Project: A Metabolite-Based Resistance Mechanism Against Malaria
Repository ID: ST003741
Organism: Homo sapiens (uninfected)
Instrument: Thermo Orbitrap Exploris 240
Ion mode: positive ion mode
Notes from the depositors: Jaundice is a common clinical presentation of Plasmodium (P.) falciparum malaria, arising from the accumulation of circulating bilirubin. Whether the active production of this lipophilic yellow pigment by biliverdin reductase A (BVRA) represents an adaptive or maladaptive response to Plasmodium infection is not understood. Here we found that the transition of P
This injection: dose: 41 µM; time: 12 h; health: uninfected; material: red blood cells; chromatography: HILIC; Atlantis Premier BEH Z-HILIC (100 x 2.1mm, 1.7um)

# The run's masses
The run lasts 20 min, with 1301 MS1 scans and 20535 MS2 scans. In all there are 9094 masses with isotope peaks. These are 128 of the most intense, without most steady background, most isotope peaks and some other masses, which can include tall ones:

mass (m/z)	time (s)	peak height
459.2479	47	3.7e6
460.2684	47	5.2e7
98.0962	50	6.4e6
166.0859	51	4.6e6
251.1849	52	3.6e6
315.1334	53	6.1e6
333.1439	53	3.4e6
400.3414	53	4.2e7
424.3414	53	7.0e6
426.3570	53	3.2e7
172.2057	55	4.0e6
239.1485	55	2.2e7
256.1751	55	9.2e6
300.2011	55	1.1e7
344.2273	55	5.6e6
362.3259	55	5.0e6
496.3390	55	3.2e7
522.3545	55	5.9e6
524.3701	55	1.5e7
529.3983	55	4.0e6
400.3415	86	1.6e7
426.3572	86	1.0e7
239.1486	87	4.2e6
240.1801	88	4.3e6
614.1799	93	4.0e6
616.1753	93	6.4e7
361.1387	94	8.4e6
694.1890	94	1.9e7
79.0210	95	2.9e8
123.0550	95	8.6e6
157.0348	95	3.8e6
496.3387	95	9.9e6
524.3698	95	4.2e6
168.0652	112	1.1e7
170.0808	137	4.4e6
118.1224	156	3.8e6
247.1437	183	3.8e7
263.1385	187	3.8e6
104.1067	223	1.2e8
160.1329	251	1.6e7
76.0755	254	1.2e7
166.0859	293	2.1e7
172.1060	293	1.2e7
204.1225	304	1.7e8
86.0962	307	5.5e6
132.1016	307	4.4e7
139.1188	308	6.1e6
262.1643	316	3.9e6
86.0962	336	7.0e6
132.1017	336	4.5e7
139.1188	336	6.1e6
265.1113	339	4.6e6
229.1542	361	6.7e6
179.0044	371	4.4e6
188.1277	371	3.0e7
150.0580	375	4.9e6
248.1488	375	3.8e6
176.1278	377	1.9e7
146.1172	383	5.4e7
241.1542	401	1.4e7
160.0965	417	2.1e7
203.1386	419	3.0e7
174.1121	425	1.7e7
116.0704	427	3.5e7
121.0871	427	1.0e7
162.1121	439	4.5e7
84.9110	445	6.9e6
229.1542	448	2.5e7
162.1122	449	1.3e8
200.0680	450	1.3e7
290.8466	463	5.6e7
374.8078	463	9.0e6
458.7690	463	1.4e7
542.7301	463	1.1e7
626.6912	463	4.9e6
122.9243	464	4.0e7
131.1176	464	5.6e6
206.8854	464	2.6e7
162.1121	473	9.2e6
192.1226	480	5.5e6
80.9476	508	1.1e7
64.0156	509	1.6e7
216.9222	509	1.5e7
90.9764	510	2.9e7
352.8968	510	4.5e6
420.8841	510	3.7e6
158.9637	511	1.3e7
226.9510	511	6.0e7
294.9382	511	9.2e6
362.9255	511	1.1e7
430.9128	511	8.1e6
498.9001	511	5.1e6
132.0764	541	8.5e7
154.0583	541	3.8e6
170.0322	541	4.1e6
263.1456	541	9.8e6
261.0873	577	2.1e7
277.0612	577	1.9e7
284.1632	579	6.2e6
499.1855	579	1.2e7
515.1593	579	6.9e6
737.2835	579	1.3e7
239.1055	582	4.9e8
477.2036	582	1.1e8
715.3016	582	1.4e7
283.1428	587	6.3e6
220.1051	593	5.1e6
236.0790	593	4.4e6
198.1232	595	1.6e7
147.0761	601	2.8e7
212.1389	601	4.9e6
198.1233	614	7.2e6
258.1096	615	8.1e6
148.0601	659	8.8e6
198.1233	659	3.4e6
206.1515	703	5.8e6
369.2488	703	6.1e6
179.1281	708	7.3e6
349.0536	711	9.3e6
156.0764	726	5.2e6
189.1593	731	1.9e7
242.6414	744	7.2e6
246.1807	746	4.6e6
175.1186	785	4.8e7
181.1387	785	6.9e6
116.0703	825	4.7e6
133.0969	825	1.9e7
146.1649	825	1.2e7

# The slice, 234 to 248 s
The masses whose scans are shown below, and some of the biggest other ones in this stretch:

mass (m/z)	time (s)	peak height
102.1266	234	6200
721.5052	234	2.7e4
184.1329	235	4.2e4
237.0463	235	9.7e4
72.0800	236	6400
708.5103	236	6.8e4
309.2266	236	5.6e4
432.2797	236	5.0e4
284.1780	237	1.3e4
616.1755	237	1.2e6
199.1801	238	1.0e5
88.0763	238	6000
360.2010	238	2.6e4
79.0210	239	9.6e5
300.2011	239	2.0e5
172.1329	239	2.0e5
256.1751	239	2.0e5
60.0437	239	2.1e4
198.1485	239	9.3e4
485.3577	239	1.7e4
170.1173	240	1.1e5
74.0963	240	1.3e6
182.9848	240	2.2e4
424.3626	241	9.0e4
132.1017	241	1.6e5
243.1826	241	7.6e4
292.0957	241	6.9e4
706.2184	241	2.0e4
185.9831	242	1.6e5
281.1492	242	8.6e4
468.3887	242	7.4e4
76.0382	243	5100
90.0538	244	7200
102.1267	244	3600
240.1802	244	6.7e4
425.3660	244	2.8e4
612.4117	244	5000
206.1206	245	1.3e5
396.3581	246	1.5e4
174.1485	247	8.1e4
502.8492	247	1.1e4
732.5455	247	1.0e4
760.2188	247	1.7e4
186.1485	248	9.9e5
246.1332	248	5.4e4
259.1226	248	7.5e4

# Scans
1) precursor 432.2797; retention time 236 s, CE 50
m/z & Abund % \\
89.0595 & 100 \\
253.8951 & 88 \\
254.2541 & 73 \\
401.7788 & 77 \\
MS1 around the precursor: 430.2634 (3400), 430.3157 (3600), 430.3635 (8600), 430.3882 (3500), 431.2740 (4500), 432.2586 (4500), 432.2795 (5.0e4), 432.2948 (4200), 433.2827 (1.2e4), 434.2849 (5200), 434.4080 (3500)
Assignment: Ion formula probably C18H42NO10+. A better scan would help confirm this.

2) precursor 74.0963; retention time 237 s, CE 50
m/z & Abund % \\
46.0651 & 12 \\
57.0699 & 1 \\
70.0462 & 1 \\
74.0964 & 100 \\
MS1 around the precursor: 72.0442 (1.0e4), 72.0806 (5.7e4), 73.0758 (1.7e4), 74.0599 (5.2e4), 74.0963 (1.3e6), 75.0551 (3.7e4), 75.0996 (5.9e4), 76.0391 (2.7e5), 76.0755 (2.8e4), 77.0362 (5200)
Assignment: Ion formula C4H12N+; adduct and structure open. Estimated probability 1.00. Likely class: Organonitrogen compounds. Possibly formed in the source.
Peaks: 46.0651 = C2H8N+ (C2H4 lost); 57.0699 = C4H9+ (NH3 lost); 74.0964 = C4H12N+ (precursor)

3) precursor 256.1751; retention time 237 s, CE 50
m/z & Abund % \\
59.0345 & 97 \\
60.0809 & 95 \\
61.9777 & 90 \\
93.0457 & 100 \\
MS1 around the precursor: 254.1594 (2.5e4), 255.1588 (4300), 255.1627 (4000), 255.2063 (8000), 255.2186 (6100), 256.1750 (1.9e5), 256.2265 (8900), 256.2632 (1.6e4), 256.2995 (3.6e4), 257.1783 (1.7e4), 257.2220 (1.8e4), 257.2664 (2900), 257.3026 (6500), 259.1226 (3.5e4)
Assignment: Ion formula probably C10H26NO6+. A better scan would help confirm this. Much of the strong signal is not assigned to this ion.

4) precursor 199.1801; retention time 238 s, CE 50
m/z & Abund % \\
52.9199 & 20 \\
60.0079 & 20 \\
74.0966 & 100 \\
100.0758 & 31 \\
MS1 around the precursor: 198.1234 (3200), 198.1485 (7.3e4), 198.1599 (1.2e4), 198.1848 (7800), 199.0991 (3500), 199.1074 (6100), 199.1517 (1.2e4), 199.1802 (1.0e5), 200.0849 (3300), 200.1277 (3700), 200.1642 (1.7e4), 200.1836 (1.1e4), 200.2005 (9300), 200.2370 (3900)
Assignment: C11H23N2O+; most likely C11H22N2O as [M+H]+. No structure assigned. Estimated probability 0.80. Likely class: Organic carbonic acids and derivatives.
Chance of each structure for C11H22N2O [M+H]+: 37% 3-cyclohexyl-1,1-diethylurea, CCN(CC)C(=O)NC1CCCCC1; 63% none of these
Peaks: 74.0966 = C4H12N+; 100.0758 = C5H10NO+ (C6H13N lost)

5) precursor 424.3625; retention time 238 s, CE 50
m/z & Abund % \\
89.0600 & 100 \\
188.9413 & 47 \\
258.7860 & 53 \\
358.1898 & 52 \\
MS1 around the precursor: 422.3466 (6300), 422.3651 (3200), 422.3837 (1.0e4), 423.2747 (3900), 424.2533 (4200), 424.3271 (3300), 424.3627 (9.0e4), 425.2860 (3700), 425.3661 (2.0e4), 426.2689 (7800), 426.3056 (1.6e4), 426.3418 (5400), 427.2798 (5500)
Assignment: Ion formula probably C22H50NO6+. A better scan would help confirm this. Much of the strong signal is not assigned to this ion.

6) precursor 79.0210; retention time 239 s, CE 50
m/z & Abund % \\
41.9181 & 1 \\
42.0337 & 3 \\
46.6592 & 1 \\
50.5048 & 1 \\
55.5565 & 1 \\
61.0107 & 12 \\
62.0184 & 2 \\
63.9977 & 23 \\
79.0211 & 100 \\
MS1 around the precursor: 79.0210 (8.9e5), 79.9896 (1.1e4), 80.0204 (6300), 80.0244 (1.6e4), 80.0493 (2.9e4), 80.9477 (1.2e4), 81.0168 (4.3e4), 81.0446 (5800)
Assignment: Likely Dimethyl sulfoxide, C[S+](C)[O-] (C2H6OS, [M+H]+). Estimated probability 0.90.
Chance of each structure for C2H6OS [M+H]+: 90% Dimethyl sulfoxide, C[S+](C)[O-]; 10% none of these
Peaks: 61.0107 = C2H5S+ (H2O lost); 79.0211 = C2H7OS+ (precursor)

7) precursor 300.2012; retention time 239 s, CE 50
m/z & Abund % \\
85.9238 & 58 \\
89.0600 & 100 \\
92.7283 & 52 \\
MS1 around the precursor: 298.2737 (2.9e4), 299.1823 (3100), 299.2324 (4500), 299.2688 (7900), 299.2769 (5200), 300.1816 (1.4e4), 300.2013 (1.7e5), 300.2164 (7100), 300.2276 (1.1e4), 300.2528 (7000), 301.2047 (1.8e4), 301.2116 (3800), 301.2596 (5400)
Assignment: Ion formula C12H30NO7+; adduct and structure open. A better scan would help confirm this. Much of the strong signal is not assigned to this ion.

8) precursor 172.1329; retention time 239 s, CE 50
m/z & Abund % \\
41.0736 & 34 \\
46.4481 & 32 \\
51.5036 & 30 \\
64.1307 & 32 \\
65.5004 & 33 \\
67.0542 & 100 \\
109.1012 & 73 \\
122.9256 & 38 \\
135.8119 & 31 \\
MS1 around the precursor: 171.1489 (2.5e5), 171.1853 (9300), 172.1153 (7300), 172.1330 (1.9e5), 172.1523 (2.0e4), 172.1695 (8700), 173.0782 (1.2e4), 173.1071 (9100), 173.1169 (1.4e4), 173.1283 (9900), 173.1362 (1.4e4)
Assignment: Ion formula C9H18NO2+; adduct and structure open. Much of the strong signal is not assigned to this ion.

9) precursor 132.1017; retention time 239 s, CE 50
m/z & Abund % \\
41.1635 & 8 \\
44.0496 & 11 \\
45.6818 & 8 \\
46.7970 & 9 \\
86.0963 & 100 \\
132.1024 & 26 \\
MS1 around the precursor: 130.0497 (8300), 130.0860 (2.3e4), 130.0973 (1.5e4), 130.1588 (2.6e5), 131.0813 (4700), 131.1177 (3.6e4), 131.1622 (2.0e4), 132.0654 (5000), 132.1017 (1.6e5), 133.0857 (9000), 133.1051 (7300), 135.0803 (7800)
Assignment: C6H14NO2+; most likely C6H13NO2 as [M+H]+. No structure assigned. Estimated probability 0.99. Likely class: Carboxylic acids and derivatives.
Chance of each structure for C6H13NO2 [M+H]+: 38% Leucine, CC(C)CC(N)C(=O)O; 62% none of these
Peaks: 44.0496 = C2H6N+ (C4H8O2 lost); 86.0963 = C5H12N+ (CH2O2 lost); 132.1024 = C6H14NO2+ (precursor)

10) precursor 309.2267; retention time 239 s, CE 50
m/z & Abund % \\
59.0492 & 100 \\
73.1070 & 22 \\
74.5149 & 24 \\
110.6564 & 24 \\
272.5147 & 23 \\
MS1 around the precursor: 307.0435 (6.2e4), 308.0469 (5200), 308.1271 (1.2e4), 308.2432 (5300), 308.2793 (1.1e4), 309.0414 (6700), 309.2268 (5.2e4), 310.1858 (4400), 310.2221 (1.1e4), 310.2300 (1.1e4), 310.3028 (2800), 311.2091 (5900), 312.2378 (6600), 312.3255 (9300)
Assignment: Ion formula C15H33O6+; adduct and structure open. A better scan would help confirm this. Estimated probability 0.92.
Chance of each structure for C15H32O6 [M+H]+: 34% PPG (5), CC(O)COC(C)COC(C)COC(C)COC(C)CO; 66% none of these
Peaks: 59.0492 = C3H7O+

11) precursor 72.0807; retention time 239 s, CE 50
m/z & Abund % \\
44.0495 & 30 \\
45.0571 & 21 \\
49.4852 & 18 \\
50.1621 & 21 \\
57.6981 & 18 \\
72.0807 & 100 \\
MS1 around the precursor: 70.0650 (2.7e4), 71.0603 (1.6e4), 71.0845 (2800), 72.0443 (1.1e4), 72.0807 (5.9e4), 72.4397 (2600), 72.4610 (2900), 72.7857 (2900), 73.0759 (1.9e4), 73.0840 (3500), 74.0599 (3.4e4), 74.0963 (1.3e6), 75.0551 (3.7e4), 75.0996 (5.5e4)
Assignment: Ion formula C4H10N+; adduct and structure open. A better scan would help confirm this.

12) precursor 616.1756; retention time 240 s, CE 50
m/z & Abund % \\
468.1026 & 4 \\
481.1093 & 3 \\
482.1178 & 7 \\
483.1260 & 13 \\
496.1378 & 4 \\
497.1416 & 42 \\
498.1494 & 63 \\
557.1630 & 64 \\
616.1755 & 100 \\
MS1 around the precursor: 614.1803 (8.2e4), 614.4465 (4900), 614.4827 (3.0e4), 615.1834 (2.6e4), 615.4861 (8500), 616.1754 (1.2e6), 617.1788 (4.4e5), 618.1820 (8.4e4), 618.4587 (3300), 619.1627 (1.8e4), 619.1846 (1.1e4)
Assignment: Tentative formulas, best first: C28H30N3O13+, score 0.31.

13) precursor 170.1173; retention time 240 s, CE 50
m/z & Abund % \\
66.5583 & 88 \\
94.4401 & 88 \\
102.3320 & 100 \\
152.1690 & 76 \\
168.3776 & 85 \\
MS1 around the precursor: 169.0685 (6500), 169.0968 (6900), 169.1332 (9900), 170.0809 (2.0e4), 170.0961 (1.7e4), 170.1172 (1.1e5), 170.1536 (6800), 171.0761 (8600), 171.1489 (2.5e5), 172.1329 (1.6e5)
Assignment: Ion formula C9H16NO2+; adduct and structure open. A better scan would help confirm this. Much of the strong signal is not assigned to this ion.

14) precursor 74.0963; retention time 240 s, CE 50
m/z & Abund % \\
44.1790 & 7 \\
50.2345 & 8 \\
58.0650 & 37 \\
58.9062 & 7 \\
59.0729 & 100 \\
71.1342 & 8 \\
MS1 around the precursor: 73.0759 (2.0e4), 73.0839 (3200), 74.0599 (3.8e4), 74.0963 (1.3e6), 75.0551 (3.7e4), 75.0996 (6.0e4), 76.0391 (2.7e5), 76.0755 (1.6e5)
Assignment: Ion formula C4H12N+; adduct and structure open. Possibly formed in the source. Estimated probability 1.00.
Peaks: 58.0650 = C3H8N+ (CH4 lost)

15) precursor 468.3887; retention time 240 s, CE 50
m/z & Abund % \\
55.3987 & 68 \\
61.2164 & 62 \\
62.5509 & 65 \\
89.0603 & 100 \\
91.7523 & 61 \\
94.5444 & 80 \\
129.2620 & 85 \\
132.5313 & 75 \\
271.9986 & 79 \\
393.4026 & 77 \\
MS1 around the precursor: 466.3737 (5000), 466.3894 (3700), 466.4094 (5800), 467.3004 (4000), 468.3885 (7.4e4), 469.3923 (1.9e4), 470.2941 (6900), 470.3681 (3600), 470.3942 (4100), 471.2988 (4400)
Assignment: Ion formula probably C24H54NO7+. A better scan would help confirm this. Much of the strong signal is not assigned to this ion.

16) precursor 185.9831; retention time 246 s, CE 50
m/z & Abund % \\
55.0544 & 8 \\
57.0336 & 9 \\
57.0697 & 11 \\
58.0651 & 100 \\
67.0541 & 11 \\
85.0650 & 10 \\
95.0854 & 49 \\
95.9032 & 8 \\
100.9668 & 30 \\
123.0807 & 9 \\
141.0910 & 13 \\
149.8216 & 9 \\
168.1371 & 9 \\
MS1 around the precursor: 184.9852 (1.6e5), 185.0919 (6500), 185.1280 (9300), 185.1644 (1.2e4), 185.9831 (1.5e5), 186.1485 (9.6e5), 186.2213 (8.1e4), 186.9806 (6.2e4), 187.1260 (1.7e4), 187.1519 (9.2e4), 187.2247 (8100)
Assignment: Likely inorganic or metal-containing ion. A better scan would help confirm this. Estimated probability 0.78. The spectrum may be mixed.

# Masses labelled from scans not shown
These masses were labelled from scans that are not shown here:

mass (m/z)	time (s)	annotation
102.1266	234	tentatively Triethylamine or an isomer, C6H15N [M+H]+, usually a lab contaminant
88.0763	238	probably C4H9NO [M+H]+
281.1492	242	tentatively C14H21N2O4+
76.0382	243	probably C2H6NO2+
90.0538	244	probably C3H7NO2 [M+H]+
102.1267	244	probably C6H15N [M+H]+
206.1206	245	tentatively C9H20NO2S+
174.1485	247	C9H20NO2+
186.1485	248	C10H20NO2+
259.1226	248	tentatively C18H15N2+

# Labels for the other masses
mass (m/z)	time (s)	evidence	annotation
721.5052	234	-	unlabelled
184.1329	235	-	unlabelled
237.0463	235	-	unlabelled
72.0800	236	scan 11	probably C4H10N+
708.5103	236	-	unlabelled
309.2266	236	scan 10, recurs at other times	probably C15H33O6+ (perhaps background, or a peak's tail)
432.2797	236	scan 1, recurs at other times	tentatively C18H42NO10+ (perhaps background, or a peak's tail)
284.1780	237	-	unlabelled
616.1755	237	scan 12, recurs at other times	unlabelled (perhaps background, or a peak's tail)
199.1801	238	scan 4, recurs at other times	probably C11H22N2O [M+H]+ (perhaps background, or a peak's tail)
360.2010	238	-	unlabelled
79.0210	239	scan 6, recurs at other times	likely Dimethyl sulfoxide, C2H6OS [M+H]+, usually a lab contaminant (perhaps background, or a peak's tail)
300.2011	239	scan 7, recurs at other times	probably C12H30NO7+ (the spectrum may be mixed) (perhaps background, or a peak's tail)
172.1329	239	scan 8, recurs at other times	probably C9H18NO2+ (the spectrum may be mixed) (perhaps background, or a peak's tail)
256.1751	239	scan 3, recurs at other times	tentatively C10H26NO6+ (the spectrum may be mixed) (perhaps background, or a peak's tail)
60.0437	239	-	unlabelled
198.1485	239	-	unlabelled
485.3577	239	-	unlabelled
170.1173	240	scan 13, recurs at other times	probably C9H16NO2+ (the spectrum may be mixed) (perhaps background, or a peak's tail)
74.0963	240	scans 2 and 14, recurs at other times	C4H12N+ (perhaps background, or a peak's tail)
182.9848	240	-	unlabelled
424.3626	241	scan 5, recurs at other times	tentatively C22H50NO6+ (the spectrum may be mixed) (perhaps background, or a peak's tail)
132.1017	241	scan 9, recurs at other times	probably C6H13NO2 [M+H]+ (perhaps background, or a peak's tail)
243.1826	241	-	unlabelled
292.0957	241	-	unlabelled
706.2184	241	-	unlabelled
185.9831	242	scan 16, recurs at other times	probably an inorganic or metal-containing ion (perhaps background, or a peak's tail)
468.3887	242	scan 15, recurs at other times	tentatively C24H54NO7+ (the spectrum may be mixed) (perhaps background, or a peak's tail)
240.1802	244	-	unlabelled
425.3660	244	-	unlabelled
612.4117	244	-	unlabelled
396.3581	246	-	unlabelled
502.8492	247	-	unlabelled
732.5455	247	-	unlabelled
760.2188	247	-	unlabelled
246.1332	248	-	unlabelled